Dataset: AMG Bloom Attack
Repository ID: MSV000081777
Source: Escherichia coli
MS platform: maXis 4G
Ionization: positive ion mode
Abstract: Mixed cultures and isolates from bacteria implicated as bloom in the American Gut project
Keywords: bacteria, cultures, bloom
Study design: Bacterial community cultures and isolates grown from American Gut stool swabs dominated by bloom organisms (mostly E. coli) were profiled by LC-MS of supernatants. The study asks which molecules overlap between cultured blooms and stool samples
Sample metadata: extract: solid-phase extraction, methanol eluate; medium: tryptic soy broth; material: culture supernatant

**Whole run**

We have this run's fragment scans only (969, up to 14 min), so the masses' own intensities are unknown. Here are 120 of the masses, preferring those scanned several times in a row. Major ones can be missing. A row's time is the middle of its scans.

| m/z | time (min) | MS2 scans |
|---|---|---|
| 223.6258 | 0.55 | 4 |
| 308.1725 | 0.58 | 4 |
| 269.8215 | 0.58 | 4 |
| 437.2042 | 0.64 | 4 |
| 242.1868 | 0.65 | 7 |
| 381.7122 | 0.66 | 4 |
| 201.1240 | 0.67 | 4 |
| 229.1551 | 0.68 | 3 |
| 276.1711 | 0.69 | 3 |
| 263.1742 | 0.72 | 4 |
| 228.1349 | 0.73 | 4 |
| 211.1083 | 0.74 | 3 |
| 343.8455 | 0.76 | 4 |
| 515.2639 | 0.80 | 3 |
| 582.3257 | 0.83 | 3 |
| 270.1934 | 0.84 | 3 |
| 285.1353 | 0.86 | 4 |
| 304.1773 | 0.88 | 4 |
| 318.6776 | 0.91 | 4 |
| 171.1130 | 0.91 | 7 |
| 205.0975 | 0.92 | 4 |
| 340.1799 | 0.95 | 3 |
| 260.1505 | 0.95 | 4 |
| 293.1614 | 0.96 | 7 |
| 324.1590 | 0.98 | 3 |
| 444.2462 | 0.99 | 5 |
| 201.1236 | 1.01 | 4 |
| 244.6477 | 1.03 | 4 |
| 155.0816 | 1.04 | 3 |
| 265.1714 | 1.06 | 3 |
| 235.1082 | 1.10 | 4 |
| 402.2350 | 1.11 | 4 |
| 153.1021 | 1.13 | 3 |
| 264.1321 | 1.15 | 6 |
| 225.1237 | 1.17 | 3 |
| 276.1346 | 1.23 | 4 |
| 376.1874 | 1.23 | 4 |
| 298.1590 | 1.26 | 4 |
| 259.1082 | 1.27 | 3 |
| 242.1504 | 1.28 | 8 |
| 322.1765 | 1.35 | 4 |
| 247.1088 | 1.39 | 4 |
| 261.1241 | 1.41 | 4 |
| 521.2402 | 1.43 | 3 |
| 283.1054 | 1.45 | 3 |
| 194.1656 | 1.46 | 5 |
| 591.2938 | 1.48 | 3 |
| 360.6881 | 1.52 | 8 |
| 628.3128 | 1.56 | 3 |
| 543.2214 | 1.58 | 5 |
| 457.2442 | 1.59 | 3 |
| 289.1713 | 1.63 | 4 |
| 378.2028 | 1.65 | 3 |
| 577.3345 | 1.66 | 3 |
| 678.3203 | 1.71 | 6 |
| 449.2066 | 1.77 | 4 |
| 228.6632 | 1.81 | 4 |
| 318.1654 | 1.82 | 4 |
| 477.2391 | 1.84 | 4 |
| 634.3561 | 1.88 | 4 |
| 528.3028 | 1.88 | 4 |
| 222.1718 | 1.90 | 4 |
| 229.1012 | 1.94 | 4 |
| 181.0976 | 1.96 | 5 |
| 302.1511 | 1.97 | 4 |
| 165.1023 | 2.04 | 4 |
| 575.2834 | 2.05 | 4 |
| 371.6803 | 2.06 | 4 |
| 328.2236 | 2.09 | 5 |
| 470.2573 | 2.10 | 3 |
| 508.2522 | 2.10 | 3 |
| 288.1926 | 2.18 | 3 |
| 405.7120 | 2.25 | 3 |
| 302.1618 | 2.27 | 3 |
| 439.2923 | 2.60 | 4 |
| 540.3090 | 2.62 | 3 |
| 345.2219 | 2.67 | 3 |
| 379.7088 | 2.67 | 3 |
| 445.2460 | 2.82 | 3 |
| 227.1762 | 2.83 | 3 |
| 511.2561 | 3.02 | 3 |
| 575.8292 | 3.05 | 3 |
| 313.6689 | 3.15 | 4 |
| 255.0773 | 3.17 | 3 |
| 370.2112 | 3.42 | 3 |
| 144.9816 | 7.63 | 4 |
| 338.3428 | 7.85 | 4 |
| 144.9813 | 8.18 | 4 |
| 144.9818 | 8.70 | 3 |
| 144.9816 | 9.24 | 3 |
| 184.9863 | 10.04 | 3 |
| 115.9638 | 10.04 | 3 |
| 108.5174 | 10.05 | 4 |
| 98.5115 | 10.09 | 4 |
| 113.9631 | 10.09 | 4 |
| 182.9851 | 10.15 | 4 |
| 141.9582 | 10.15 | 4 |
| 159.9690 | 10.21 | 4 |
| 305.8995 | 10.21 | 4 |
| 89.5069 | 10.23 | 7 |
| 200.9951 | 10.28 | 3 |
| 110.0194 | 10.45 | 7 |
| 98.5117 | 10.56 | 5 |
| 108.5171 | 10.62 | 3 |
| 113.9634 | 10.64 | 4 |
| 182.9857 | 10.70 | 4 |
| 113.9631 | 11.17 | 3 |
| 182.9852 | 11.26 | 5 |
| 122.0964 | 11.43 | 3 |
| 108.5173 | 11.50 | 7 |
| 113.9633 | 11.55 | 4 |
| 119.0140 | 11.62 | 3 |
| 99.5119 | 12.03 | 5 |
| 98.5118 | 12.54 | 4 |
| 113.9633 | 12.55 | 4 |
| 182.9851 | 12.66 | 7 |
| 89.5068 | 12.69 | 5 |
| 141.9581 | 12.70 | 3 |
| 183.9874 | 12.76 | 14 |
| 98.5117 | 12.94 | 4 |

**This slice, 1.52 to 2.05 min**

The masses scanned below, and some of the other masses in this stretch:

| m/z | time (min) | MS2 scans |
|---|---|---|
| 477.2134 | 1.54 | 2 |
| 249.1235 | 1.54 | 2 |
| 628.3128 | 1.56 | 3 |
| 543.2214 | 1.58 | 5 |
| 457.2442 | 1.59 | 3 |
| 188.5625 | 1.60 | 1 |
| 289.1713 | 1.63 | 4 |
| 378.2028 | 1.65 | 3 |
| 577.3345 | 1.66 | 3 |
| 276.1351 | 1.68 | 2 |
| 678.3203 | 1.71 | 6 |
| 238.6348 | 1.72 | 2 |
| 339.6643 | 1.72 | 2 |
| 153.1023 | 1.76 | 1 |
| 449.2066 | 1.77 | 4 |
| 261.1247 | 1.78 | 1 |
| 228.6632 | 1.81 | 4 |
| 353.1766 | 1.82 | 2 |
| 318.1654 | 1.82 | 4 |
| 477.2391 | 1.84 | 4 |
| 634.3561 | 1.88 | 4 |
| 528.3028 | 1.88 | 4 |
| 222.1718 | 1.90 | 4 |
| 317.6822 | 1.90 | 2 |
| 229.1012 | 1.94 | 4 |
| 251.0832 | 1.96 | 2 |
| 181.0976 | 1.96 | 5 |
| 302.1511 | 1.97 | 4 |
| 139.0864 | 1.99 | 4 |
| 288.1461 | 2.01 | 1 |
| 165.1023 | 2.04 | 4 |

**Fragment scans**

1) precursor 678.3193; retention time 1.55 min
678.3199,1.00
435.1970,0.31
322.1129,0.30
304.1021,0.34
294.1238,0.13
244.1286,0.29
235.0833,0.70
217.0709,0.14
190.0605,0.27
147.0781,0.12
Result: Tentative composition C29H44N9O10+. (p = 0.84).
Annotated peaks:
190.0605 C9H8N3O2+
678.3199 C29H44N9O10+ (precursor)

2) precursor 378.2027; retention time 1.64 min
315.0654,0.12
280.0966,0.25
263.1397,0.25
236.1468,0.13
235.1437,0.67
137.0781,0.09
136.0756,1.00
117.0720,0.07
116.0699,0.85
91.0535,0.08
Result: Tentatively Tyr-Val-Pro, CC(C)C(NC(=O)C(N)Cc1ccc(O)cc1)C(=O)N1CCCC1C(=O)O or a related isomer (C19H27N3O5, [M+H]+). (p = 0.68). Class: Carboxylic acids and derivatives.
Annotated peaks:
91.0535 C7H7+
116.0699 C5H10NO2+
136.0756 C8H10NO+
235.1437 C13H19N2O2+ (loss of C6H9NO3)
263.1397 C14H19N2O3+ (loss of C5H9NO2)

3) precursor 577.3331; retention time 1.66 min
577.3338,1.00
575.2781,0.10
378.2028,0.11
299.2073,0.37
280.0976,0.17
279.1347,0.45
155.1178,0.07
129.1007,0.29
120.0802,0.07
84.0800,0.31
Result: Likely formula C28H44N6O7 ([M+H]+, ion C28H45N6O7+). (p = 0.78).
Annotated peaks:
84.0800 C5H10N+
120.0802 C8H10N+
155.1178 C8H15N2O+
280.0976 C17H14NO3+
299.2073 C14H27N4O3+
378.2028 C19H28N3O5+ (loss of C9H17N3O2)
577.3338 C28H45N6O7+ (precursor)

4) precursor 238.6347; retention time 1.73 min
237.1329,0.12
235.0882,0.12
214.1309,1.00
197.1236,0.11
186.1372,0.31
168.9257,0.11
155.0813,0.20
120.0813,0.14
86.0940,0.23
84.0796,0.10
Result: No annotation.

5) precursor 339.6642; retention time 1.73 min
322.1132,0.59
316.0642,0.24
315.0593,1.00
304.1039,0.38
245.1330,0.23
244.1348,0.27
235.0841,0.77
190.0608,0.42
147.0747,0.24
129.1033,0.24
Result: Small ions: 129.1033 C6H13N2O+.

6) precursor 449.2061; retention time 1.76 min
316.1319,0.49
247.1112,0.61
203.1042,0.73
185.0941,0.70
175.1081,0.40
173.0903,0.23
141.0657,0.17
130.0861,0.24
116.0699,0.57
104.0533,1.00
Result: [M+H]+ of C18H32N4O7S; probably CSCCC(NC(=O)C(NC(=O)C(N)C(C)O)C(C)O)C(=O)N1CCCC1C(=O)O or a near isomer. (p = 0.76). Class: Carboxylic acids and derivatives.
Annotated peaks:
104.0533 C4H10NS+
116.0699 C5H10NO2+
130.0861 C6H12NO2+
141.0657 C6H9N2O2+
173.0903 C7H13N2O3+
175.1081 C7H15N2O3+
247.1112 C10H19N2O3S+
316.1319 C13H22N3O4S+ (loss of C5H11NO3)

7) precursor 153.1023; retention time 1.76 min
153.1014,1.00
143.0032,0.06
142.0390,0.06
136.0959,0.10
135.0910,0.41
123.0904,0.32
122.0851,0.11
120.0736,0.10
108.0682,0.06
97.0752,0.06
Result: Likely formula C8H12N2O ([M+H]+, ion C8H13N2O+). (p = 0.72).
Ranked candidates for C8H12N2O [M+H]+:
CCc1cnc(CCO)cn1 (in silico) (0.04)
CCc1cncc(CCO)n1 (in silico) (0.04)
Cc1cnc(CCO)c(C)n1 (in silico) (0.03)
none of these (0.89)
Annotated peaks:
97.0752 C5H9N2+ (loss of C3H4O)
123.0904 C7H11N2+ (loss of CH2O)
135.0910 C8H11N2+ (loss of H2O)
153.1014 C8H13N2O+ (precursor)

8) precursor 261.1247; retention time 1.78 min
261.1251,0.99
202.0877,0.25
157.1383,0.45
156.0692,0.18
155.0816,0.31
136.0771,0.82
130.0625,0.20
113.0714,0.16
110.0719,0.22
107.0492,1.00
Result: Tentatively cyclo(tyrosyl-prolyl), O=C1NC(Cc2ccc(O)cc2)C(=O)N2CCCC12 or a related isomer (C14H16N2O3, [M+H]+).

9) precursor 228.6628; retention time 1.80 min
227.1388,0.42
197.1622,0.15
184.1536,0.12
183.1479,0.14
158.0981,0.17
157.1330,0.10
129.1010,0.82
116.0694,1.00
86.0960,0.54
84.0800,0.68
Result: Unknown.

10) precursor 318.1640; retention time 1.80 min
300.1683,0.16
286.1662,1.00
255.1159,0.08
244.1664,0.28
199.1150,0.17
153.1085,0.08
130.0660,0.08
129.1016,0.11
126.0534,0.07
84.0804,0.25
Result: Tentative composition C13H24N3O6+. The call may need more than this one scan. Much of the strong signal is not assigned to this ion.

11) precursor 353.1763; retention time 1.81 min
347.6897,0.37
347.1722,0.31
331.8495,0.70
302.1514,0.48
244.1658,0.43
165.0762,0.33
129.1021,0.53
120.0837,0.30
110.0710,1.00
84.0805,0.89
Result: Small ions: 84.0805 C5H10N+. Often a marker: 84.0805 (lysine or pipecolate immonium); isomers are possible.

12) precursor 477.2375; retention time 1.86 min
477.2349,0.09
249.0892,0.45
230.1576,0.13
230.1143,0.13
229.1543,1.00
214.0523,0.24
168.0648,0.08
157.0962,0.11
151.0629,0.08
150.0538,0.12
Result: Likely formula C20H36N4O7S ([M+H]+, ion C20H37N4O7S+). (p = 0.90). Class: Polypeptides.
Ranked candidates for C20H36N4O7S [M+H]+:
CCC(C)C(NC(=O)C1CCCN1C(=O)C(CCS(C)=O)NC(=O)C(N)C(C)O)C(=O)O (in silico) (0.08)
CC(C)CC(NC(=O)C1CCCN1C(=O)C(CCS(C)=O)NC(=O)C(N)C(C)O)C(=O)O (in silico) (0.03)
none of these (0.89)
Annotated peaks:
150.0538 C8H8NO2+
157.0962 C7H13N2O2+
168.0648 C8H10NO3+
214.0523 C9H12NO3S+
229.1543 C11H21N2O3+
477.2349 C20H37N4O7S+ (precursor)

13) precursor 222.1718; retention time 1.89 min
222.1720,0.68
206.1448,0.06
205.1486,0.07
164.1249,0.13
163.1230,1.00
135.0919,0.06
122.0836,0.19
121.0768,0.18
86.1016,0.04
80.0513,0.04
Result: Likely formula C11H19N5 ([M+H]+, ion C11H20N5+). A better scan would help confirm this. (p = 0.89).
Annotated peaks:
121.0768 C7H9N2+ (loss of C4H11N3)
135.0919 C8H11N2+ (loss of C3H9N3)
163.1230 C10H15N2+ (loss of CH5N3)
222.1720 C11H20N5+ (precursor)

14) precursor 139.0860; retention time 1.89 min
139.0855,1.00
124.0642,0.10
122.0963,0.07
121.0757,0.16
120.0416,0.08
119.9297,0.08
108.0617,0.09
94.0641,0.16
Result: Likely formula C7H10N2O ([M+H]+, ion C7H11N2O+). (p = 0.87).
Ranked candidates for C7H10N2O [M+H]+:
CN(O)c1cccc(N)c1 (0.20)
(4-amino-5-methyl-3-pyridinyl)methanol, Cc1cncc(CO)c1N (0.08)
N-[(Z)-(1-methyl-2-pyridinylidene)methyl]hydroxylamine, CN1C=CC=CC1=CNO (0.05)
none of these (0.67)
Annotated peaks:
94.0641 C6H8N+ (loss of CH3NO)
121.0757 C7H9N2+ (loss of H2O)
139.0855 C7H11N2O+ (precursor)

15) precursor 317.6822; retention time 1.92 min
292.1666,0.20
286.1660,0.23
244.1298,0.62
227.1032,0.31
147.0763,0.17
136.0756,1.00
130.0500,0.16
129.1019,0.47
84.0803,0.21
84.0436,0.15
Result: Small ions: 84.0803 C5H10N+. Often a marker: 84.0803 (lysine or pipecolate immonium); isomers are possible.

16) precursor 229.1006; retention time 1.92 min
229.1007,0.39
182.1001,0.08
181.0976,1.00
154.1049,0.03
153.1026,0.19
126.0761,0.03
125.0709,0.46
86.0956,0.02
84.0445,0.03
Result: Tentatively cyclo(methionylpropyl), CSCCC1NC(=O)C2CCCN2C1=O or a related isomer (C10H16N2O2S, [M+H]+). (p = 0.59).
Annotated peaks:
125.0709 C6H9N2O+ (loss of C4H8OS)
153.1026 C8H13N2O+ (loss of C2H4OS)
181.0976 C9H13N2O2+ (loss of CH4S)
229.1007 C10H17N2O2S+ (precursor)

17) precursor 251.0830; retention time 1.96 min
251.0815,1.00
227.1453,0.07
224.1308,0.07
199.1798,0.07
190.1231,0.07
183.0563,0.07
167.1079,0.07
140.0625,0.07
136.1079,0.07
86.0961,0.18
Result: Elutes with scan 16, and together they fit one molecule, C10H16N2O2S, as [M+H]+ there and [M+Na]+ here. So this ion is probably C10H16N2NaO2S+.

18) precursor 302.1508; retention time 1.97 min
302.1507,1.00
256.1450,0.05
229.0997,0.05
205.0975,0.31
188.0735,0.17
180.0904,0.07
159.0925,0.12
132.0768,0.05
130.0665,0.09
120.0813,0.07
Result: Likely formula C16H19N3O3 ([M+H]+, ion C16H20N3O3+). A better scan would help confirm this. (p = 0.75).
Annotated peaks:
120.0813 C8H10N+ (loss of C8H10N2O3)
130.0665 C9H8N+ (loss of C7H12N2O3)
132.0768 C4H10N3O2+ (loss of C12H10O)
159.0925 C10H11N2+ (loss of C6H9NO3)
205.0975 C11H13N2O2+ (loss of C5H7NO)
256.1450 C15H18N3O+ (loss of CH2O2)
302.1507 C16H20N3O3+ (precursor)

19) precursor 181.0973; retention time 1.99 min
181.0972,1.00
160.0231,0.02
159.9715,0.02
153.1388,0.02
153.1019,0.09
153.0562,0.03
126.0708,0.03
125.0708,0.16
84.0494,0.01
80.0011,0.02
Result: Tentative composition C9H13N2O2+. May be an in-source fragment. (p = 0.81).
Annotated peaks:
125.0708 C6H9N2O+ (loss of C3H4O)
153.1019 C8H13N2O+ (loss of CO)
181.0972 C9H13N2O2+ (precursor)

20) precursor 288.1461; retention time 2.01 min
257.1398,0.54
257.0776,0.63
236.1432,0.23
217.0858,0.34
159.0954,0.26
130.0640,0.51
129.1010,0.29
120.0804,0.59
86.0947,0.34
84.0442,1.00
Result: Small ions: 86.0947 C5H12N+. Often a marker: 86.0947 (leucine or isoleucine immonium); isomers are possible.

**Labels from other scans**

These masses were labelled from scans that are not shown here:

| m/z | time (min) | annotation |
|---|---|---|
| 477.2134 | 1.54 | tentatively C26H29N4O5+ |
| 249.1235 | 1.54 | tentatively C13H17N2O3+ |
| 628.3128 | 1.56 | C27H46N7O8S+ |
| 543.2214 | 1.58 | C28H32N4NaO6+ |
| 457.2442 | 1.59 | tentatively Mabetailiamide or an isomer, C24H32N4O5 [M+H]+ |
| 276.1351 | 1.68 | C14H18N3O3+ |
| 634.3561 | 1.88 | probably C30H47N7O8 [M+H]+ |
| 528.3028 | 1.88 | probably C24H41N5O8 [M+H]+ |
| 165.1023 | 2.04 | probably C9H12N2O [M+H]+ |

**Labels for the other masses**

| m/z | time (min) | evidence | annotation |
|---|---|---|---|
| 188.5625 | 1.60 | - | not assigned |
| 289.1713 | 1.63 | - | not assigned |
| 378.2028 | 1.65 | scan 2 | tentatively Tyr-Val-Pro or an isomer, C19H27N3O5 [M+H]+ |
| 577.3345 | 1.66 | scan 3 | probably C28H44N6O7 [M+H]+ |
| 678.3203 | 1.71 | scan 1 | tentatively C29H44N9O10+ |
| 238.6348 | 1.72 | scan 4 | not assigned |
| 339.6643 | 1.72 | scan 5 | not assigned |
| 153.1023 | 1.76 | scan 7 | probably C8H12N2O [M+H]+ |
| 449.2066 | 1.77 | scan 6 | likely CSCCC(NC(=O)C(NC(=O)C(N)C(C)O)C(C)O)C(=O)N1CCCC1C(=O)O or an isomer, C18H32N4O7S [M+H]+ |
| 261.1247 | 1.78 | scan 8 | tentatively cyclo(tyrosyl-prolyl) or an isomer, C14H16N2O3 [M+H]+ |
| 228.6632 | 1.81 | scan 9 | not assigned |
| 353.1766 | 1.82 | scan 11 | not assigned |
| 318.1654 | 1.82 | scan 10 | tentatively C13H24N3O6+ (the spectrum may be mixed) |
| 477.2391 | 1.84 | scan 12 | probably C20H36N4O7S [M+H]+ |
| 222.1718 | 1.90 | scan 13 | probably C11H19N5 [M+H]+ |
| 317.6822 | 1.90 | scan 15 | not assigned |
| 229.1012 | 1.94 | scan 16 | tentatively cyclo(methionylpropyl) or an isomer, C10H16N2O2S [M+H]+ |
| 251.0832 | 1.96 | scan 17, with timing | probably [M+Na]+ of the molecule that gives 229.1012 (tentatively cyclo(methionylpropyl) or an isomer) |
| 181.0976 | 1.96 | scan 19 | tentatively C9H13N2O2+ |
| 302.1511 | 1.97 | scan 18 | probably C16H19N3O3 [M+H]+ |
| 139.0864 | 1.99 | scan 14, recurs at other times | probably C7H10N2O [M+H]+ (perhaps background, or a peak's tail) |
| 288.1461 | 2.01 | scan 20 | not assigned |

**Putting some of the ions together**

- At 1.94 min, 2 masses probably come from one molecule, tentatively cyclo(methionylpropyl) or an isomer (C10H16N2O2S): 229.1012 [M+H]+ and 251.0832 [M+Na]+.